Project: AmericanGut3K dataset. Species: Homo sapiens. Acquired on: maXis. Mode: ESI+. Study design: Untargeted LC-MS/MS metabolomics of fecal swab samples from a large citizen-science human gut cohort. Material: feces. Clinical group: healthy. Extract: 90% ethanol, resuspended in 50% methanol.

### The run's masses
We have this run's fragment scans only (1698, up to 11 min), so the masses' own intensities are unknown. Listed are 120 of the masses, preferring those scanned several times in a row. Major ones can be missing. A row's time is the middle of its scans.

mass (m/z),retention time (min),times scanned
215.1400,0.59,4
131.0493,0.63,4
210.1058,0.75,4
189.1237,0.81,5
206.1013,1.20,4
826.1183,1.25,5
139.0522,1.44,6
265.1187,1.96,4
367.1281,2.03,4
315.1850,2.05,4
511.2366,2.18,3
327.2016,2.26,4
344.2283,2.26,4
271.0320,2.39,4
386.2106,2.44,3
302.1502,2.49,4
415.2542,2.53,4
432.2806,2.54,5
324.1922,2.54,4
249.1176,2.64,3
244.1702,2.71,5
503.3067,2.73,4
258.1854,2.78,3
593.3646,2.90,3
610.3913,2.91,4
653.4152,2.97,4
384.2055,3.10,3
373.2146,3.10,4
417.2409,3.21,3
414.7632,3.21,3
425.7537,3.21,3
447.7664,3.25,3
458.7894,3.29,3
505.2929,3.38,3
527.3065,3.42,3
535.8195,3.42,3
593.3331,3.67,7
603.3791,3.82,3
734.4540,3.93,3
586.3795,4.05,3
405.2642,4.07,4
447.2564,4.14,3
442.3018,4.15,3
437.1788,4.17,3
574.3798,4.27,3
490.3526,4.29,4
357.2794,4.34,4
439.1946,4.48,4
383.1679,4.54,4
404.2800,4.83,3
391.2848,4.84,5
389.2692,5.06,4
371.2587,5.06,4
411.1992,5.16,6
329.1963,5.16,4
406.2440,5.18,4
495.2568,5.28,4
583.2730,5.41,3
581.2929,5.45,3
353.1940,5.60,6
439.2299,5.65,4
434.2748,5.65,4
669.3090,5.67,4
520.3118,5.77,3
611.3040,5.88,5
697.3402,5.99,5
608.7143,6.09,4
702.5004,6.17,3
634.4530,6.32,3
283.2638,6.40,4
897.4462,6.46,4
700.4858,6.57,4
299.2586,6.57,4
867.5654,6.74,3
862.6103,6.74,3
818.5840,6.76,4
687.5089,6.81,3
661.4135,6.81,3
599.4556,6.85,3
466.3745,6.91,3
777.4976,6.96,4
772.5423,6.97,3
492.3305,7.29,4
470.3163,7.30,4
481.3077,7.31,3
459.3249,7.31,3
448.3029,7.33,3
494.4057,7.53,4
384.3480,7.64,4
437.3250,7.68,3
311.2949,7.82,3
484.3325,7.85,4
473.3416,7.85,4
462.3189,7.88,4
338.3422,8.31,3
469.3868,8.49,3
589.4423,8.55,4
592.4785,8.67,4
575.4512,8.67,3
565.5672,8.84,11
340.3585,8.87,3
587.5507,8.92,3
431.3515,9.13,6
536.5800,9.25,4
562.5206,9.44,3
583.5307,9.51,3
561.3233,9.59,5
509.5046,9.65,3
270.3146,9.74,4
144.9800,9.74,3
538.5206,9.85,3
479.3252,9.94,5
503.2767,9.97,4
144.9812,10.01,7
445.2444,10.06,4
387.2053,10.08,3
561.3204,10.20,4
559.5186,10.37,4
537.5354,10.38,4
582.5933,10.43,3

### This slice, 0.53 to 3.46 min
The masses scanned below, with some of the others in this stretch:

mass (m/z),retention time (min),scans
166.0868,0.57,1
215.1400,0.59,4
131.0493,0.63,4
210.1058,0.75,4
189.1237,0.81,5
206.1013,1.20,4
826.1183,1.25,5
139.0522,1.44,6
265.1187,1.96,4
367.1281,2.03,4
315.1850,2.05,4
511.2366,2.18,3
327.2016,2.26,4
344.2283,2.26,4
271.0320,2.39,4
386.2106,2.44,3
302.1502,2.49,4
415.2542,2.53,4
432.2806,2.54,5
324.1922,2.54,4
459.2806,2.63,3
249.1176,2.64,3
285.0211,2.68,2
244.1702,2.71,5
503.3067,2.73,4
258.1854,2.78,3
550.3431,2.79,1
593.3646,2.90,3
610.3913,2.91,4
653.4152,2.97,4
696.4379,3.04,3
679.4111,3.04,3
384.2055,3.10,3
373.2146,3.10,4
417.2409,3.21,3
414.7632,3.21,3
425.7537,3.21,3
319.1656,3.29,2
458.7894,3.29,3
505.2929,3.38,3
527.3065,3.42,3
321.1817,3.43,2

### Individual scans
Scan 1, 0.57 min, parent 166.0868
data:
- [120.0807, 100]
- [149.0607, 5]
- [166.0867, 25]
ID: [M+H]+ of C9H11NO2: Phenylalanine, NC(Cc1ccccc1)C(=O)O. Estimated probability 0.93. Likely class: Carboxylic acids and derivatives.
Structure candidates for C9H11NO2 [M+H]+, most likely first:
  Phenylalanine, NC(Cc1ccccc1)C(=O)O: 0.93
  none of these: 0.07
Annotated peaks:
  166.0867 C9H12NO2+ (precursor)
  120.0807 C8H10N+ phenylalanine immonium

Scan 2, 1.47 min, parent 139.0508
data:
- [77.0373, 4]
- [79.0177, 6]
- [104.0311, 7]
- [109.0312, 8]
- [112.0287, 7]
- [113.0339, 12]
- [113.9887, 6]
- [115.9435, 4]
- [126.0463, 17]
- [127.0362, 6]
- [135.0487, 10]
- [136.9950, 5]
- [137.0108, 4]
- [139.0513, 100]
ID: Best ion formula, uncertain: C6H7N2O2+. A better scan would help confirm this.

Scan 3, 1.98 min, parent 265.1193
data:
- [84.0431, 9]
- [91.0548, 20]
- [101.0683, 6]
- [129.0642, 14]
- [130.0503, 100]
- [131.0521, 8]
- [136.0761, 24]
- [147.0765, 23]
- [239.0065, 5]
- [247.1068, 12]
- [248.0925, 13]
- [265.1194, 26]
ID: [M+H]+ of C13H16N2O4: Phenylacetylglutamine, NC(=O)CCC(NC(=O)Cc1ccccc1)C(=O)O. Estimated probability 0.92. Likely class: Carboxylic acids and derivatives.
Structure candidates for C13H16N2O4 [M+H]+, most likely first:
  Phenylacetylglutamine, NC(=O)CCC(NC(=O)Cc1ccccc1)C(=O)O: 0.92
  none of these: 0.08
Annotated peaks:
  265.1194 C13H17N2O4+ (precursor)
  248.0925 C13H14NO4+ (loss of NH3)
  247.1068 C13H15N2O3+ (loss of H2O)
  147.0765 C5H11N2O3+ (*NC(CCC(N)=O)C(=O)O)
  136.0761 C8H10NO+ (*NC(=O)Cc1ccccc1)
  130.0503 C5H8NO3+ (*C(CCC(N)=O)C(=O)O)
  91.0548 C7H7+ benzyl/tropylium

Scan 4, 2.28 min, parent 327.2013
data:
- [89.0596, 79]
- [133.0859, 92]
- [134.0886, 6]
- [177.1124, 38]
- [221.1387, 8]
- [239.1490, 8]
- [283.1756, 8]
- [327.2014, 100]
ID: Composition C14H31O8+; not identified further. Estimated probability 1.00.
Annotated peaks:
  327.2014 C14H31O8+ (precursor)
  283.1756 C12H27O7+ (loss of C2H4O)
  239.1490 C10H23O6+ (loss of C4H8O2)
  221.1387 C10H21O5+
  177.1124 C8H17O4+
  89.0596 C4H9O2+

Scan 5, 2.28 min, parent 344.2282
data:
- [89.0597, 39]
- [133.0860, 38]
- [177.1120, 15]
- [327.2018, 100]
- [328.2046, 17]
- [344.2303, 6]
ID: [M+NH4]+ of C14H30O8: heptaethylene glycol, OCCOCCOCCOCCOCCOCCOCCO. Estimated probability 0.97.
Structure candidates for C14H30O8 [M+NH4]+, most likely first:
  heptaethylene glycol, OCCOCCOCCOCCOCCOCCOCCO: 0.97
  none of these: 0.03
Annotated peaks:
  344.2303 C14H34NO8+ (precursor)
  327.2018 C14H31O8+ (loss of NH3)
  177.1120 C8H17O4+ (*CCOCCOCCOCCO)
  89.0597 C4H9O2+ (*CCOCCO)

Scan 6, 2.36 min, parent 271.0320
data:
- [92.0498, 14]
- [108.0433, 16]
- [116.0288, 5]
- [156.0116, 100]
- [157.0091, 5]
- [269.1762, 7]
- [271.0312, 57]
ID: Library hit: sulfamethizole; C9H10N4O2S2; [M+H]+; Cc1nnc(NS(=O)(=O)c2ccc(N)cc2)s1. (Benzenoids / Benzene and substituted derivatives).
Annotated peaks:
  271.0312 C9H11N4O2S2+ (precursor)
  156.0116 C6H6NO2S+ (*S(=O)(=O)c1ccc(N)cc1)
  108.0433 C4H4N4+•
  92.0498 C6H6N+ (*c1ccc(N)cc1)

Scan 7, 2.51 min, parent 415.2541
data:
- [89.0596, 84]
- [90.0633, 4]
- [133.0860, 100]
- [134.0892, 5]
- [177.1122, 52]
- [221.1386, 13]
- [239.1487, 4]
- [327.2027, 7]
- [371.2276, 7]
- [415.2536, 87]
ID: [M+H]+ of Nonaethylene glycol (C18H38O10); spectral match. O(CCOCCO)CCOCCOCCOCCOCCOCCOCCO. Belongs to Organic oxygen compounds > Organooxygen compounds.
Annotated peaks:
  415.2536 C18H39O10+ (precursor)
  371.2276 C16H35O9+ (loss of C2H4O)
  239.1487 C10H23O6+ (*OCCOCCOCCOCCOCCO)
  221.1386 C10H21O5+ (*CCOCCOCCOCCOCCO)
  177.1122 C8H17O4+ (*CCOCCOCCOCCO)
  89.0596 C4H9O2+ (*CCOCCO)

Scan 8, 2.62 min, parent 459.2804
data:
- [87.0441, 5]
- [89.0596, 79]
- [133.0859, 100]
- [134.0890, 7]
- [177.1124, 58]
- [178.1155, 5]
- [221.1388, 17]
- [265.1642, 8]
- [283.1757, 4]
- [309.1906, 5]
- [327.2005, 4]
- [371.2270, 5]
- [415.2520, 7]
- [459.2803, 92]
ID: Level 2: decaethylene glycol | C20H42O11 | [M+H]+ | C(COCCOCCOCCOCCOCCOCCOCCO)OCCOCCO.
Annotated peaks:
  459.2803 C20H43O11+ (precursor)
  371.2270 C16H35O9+ (*OCCOCCOCCOCCOCCOCCOCCOCCO)
  327.2005 C14H31O8+ (*OCCOCCOCCOCCOCCOCCOCCO)
  309.1906 C14H29O7+ (*CCOCCOCCOCCOCCOCCOCCO)
  283.1757 C12H27O7+ (*OCCOCCOCCOCCOCCOCCO)
  265.1642 C12H25O6+ (*CCOCCOCCOCCOCCOCCO)
  221.1388 C10H21O5+ (*CCOCCOCCOCCOCCO)
  177.1124 C8H17O4+ (*CCOCCOCCOCCO)
  89.0596 C4H9O2+ (*CCOCCO)
  87.0441 C4H7O2+

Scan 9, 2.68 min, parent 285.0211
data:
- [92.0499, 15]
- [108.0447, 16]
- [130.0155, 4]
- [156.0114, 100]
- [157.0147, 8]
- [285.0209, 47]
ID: [M+H]+ of C10H9ClN4O2S: Sulfachloropyridazine, Nc1ccc(S(=O)(=O)Nc2ccc(Cl)nn2)cc1. Estimated probability 0.91. Likely class: Benzene and substituted derivatives.
Structure candidates for C10H9ClN4O2S [M+H]+, most likely first:
  Sulfachloropyridazine, Nc1ccc(S(=O)(=O)Nc2ccc(Cl)nn2)cc1: 0.91
  Sulfaclozine, Nc1ccc(S(=O)(=O)Nc2cncc(Cl)n2)cc1: 0.04
  none of these: 0.05
Annotated peaks:
  285.0209 C10H10ClN4O2S+ (precursor)
  156.0114 C6H6NO2S+ (*S(=O)(=O)c1ccc(N)cc1)
  108.0447 C6H6NO+
  92.0499 C6H6N+ (*c1ccc(N)cc1)

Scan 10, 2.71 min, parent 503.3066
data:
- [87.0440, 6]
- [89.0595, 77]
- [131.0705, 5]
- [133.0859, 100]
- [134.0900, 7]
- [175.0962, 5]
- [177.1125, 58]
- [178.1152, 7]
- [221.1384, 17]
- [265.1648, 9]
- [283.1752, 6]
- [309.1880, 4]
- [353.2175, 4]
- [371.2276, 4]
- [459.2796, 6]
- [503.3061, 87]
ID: [M+H]+ of undecaethylene glycol (C22H46O12); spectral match. OCCOCCOCCOCCOCCOCCOCCOCCOCCOCCOCCO.
Annotated peaks:
  503.3061 C22H47O12+ (precursor)
  283.1752 C12H27O7+ (*OCCOCCOCCOCCOCCOCCO)
  265.1648 C12H25O6+ (*CCOCCOCCOCCOCCOCCO)
  221.1384 C10H21O5+ (*CCOCCOCCOCCOCCO)
  177.1125 C8H17O4+ (*CCOCCOCCOCCO)
  175.0962 C8H15O4+
  131.0705 C6H11O3+
  89.0595 C4H9O2+ (*CCOCCO)
  87.0440 C4H7O2+

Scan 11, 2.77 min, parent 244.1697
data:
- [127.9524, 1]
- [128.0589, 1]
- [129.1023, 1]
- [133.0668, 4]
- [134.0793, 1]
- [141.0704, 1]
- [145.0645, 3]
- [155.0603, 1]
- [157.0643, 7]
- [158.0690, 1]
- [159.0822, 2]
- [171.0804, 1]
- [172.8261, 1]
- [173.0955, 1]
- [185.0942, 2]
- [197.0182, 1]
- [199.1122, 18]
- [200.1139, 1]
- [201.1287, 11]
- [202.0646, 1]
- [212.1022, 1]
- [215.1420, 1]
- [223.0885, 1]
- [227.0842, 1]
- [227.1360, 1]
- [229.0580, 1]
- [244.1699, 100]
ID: Composition C16H22NO+; not identified further. A better scan would help confirm this. Estimated probability 0.98.
Annotated peaks:
  244.1699 C16H22NO+ (precursor)
  199.1122 C14H15O+ (loss of C2H7N)
  173.0955 C12H13O+ (loss of C4H9N)
  171.0804 C12H11O+ (loss of C4H11N)
  157.0643 C11H9O+ (loss of C5H13N)
  145.0645 C10H9O+ (loss of C6H13N)
  141.0704 C11H9+

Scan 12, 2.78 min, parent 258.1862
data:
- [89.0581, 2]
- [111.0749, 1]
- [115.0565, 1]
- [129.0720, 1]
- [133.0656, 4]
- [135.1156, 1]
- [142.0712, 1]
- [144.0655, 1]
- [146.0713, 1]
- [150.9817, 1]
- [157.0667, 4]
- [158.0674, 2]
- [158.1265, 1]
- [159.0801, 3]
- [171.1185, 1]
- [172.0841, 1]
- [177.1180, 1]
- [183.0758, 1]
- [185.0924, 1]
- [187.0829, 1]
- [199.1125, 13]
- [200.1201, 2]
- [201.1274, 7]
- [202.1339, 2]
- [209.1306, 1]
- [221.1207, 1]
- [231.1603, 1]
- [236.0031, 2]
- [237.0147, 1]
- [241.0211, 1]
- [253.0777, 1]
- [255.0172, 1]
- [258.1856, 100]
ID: Composition C17H24NO+; not identified further. Estimated probability 0.98.
Annotated peaks:
  258.1856 C17H24NO+ (precursor)
  201.1274 C14H17O+ (loss of C3H7N)
  200.1201 C14H16O+•
  199.1125 C14H15O+ (loss of C3H9N)
  159.0801 C11H11O+ (loss of C6H13N)
  133.0656 C9H9O+

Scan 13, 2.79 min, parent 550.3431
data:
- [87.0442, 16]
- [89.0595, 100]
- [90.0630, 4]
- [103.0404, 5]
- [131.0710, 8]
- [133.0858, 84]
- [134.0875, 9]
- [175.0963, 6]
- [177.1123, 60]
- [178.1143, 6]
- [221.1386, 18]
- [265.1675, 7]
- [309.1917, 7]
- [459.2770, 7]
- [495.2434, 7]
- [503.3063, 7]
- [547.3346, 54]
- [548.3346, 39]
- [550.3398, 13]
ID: C23H52NO13+; most likely C23H48O13 as [M+NH4]+. No structure assigned. Estimated probability 0.99. Likely class: Organooxygen compounds.
Structure candidates for C23H48O13 [M+NH4]+, most likely first:
  OCCOCCOCCOCCOCCOCCOCCOCCOCCOCCOCCOCO (in silico): 0.06
  OCCOCCOCCOCCOCCOCCOCCOCCOCCOCCOCC(O)CO (in silico): 0.05
  none of these: 0.89
Annotated peaks:
  503.3063 C22H47O12+ (loss of CH5NO)
  221.1386 C10H21O5+
  177.1123 C8H17O4+
  175.0963 C8H15O4+
  131.0710 C6H11O3+
  89.0595 C4H9O2+
  87.0442 C4H7O2+

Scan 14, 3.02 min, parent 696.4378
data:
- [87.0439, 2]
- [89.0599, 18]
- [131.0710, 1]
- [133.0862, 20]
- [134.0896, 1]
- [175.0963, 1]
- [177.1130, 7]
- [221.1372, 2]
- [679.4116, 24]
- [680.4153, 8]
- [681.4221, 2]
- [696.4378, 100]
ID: Likely HO-PEG15-OH, OCCOCCOCCOCCOCCOCCOCCOCCOCCOCCOCCOCCOCCOCCOCCO (C30H62O16, [M+NH4]+). Estimated probability 0.76. Likely class: Organooxygen compounds.
Structure candidates for C30H62O16 [M+NH4]+, most likely first:
  HO-PEG15-OH, OCCOCCOCCOCCOCCOCCOCCOCCOCCOCCOCCOCCOCCOCCOCCO: 0.76
  none of these: 0.24
Annotated peaks:
  696.4378 C30H66NO16+ (precursor)
  679.4116 C30H63O16+ (loss of NH3)
  177.1130 C8H17O4+ (*CCOCCOCCOCCO)
  175.0963 C8H15O4+
  131.0710 C6H11O3+
  89.0599 C4H9O2+ (*CCOCCO)
  87.0439 C4H7O2+

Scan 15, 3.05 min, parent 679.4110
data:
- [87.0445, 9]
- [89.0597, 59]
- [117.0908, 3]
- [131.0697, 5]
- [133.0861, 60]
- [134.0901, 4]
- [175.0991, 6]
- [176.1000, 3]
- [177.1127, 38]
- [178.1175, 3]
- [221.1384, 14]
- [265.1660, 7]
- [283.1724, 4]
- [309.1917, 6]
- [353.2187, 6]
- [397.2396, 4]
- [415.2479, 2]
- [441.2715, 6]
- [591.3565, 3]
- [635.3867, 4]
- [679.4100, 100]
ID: Appears at about the same time as scan 14, and the two masses fit one molecule, C30H62O16, as [M+NH4]+ there and [M+H]+ here. So this ion is probably C30H63O16+.
Annotated peaks:
  679.4100 C30H63O16+ (precursor)
  635.3867 C28H59O15+ (loss of C2H4O)
  591.3565 C26H55O14+ (loss of C4H8O2)
  309.1917 C14H29O7+
  221.1384 C10H21O5+
  177.1127 C8H17O4+
  131.0697 C6H11O3+
  117.0908 C6H13O2+
  89.0597 C4H9O2+
  87.0445 C4H7O2+

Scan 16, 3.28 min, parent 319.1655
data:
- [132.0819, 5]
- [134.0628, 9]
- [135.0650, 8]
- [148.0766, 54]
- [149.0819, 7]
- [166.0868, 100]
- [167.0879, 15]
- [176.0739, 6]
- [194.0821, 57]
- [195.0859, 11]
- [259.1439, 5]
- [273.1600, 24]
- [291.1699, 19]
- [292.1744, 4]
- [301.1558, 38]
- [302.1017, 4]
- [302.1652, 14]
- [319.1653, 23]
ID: C17H23N2O4+; most likely C17H22N2O4 as [M+H]+. No structure assigned. Estimated probability 0.94.
Annotated peaks:
  319.1653 C17H23N2O4+ (precursor)
  291.1699 C16H23N2O3+ (loss of CO)
  273.1600 C16H21N2O2+ (loss of CH2O2)
  259.1439 C15H19N2O2+ (loss of C2H4O2)
  194.0821 C10H12NO3+
  166.0868 C9H12NO2+
  148.0766 C9H10NO+
  135.0650 C5H11O4+

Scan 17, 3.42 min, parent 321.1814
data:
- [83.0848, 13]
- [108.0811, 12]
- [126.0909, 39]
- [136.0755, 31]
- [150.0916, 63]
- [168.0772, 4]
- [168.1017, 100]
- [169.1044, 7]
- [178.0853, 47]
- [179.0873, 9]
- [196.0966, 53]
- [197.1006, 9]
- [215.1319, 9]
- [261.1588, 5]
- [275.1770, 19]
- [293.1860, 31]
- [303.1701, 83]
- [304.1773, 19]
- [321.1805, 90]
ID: C17H25N2O4+; most likely C17H24N2O4 as [M+H]+. No structure assigned. Estimated probability 0.90.
Annotated peaks:
  321.1805 C17H25N2O4+ (precursor)
  304.1773 C17H24N2O3+•
  303.1701 C17H23N2O3+ (loss of H2O)
  293.1860 C16H25N2O3+ (loss of CO)
  261.1588 C15H21N2O2+ (loss of C2H4O2)
  196.0966 C10H14NO3+
  178.0853 C10H12NO2+
  168.1017 C9H14NO2+
  150.0916 C9H12NO+
  136.0755 C8H10NO+
  126.0909 C7H12NO+
  108.0811 C7H10N+
  83.0848 C6H11+

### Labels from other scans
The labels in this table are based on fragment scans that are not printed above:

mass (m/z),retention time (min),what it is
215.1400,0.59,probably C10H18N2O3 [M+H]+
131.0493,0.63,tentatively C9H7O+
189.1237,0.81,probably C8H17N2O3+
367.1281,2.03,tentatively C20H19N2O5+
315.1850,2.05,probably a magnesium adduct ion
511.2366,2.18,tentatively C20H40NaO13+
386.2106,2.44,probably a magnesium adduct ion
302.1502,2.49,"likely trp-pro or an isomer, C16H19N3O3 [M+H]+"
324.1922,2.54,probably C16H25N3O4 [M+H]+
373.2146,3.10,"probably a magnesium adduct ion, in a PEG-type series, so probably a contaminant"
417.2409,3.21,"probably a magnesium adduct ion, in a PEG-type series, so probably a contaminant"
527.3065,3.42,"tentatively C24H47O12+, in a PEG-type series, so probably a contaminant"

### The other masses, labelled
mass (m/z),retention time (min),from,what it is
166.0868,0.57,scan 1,"Phenylalanine, C9H11NO2 [M+H]+"
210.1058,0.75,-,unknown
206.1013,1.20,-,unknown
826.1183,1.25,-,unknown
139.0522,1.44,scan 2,tentatively C6H7N2O2+
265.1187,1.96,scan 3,"Phenylacetylglutamine, C13H16N2O4 [M+H]+"
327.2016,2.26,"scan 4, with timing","probably [M+H]+ of the molecule that gives 344.2283 (heptaethylene glycol), usually a lab contaminant"
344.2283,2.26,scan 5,"heptaethylene glycol, C14H30O8 [M+NH4]+, usually a lab contaminant"
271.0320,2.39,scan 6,"putatively sulfamethizole, C9H10N4O2S2 [M+H]+, often an added standard"
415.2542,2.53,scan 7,"putatively Nonaethylene glycol, C18H38O10 [M+H]+, usually a lab contaminant"
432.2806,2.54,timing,"probably [M+NH4]+ of the molecule that gives 415.2542 (putatively Nonaethylene glycol), usually a lab contaminant"
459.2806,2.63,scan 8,"putatively decaethylene glycol, C20H42O11 [M+H]+, usually a lab contaminant"
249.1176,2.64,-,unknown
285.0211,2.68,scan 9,"Sulfachloropyridazine, C10H9ClN4O2S [M+H]+, often an added standard"
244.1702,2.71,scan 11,probably C16H22NO+
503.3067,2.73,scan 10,"putatively undecaethylene glycol, C22H46O12 [M+H]+, usually a lab contaminant"
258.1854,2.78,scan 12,C17H24NO+
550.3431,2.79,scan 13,probably C23H48O13 [M+NH4]+
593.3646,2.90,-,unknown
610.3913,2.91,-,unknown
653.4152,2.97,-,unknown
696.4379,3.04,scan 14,"likely HO-PEG15-OH, C30H62O16 [M+NH4]+, usually a lab contaminant"
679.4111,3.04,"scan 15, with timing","probably [M+H]+ of the molecule that gives 696.4379 (likely HO-PEG15-OH), usually a lab contaminant"
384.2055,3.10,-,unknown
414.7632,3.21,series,"probably an ethoxylated polymer, one of a series 44.026 Da apart in neutral mass"
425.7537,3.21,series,"probably an ethoxylated polymer, one of a series 44.026 Da apart in neutral mass"
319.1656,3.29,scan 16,probably C17H22N2O4 [M+H]+
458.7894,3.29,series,"probably an ethoxylated polymer, one of a series 44.026 Da apart in neutral mass"
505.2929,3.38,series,"probably an ethoxylated polymer, one of a series 44.026 Da apart in neutral mass"
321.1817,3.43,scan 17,probably C17H24N2O4 [M+H]+

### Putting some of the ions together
- At 2.26 min, 2 masses probably come from one molecule, heptaethylene glycol (C14H30O8), usually a lab contaminant: 344.2283 [M+NH4]+ and 327.2016 [M+H]+.
- At 2.53 min, 2 masses probably come from one molecule, putatively Nonaethylene glycol (C18H38O10), usually a lab contaminant: 415.2542 [M+H]+ and 432.2806 [M+NH4]+.
- At 3.04 min, 2 masses probably come from one molecule, likely HO-PEG15-OH (C30H62O16), usually a lab contaminant: 696.4379 [M+NH4]+ and 679.4111 [M+H]+.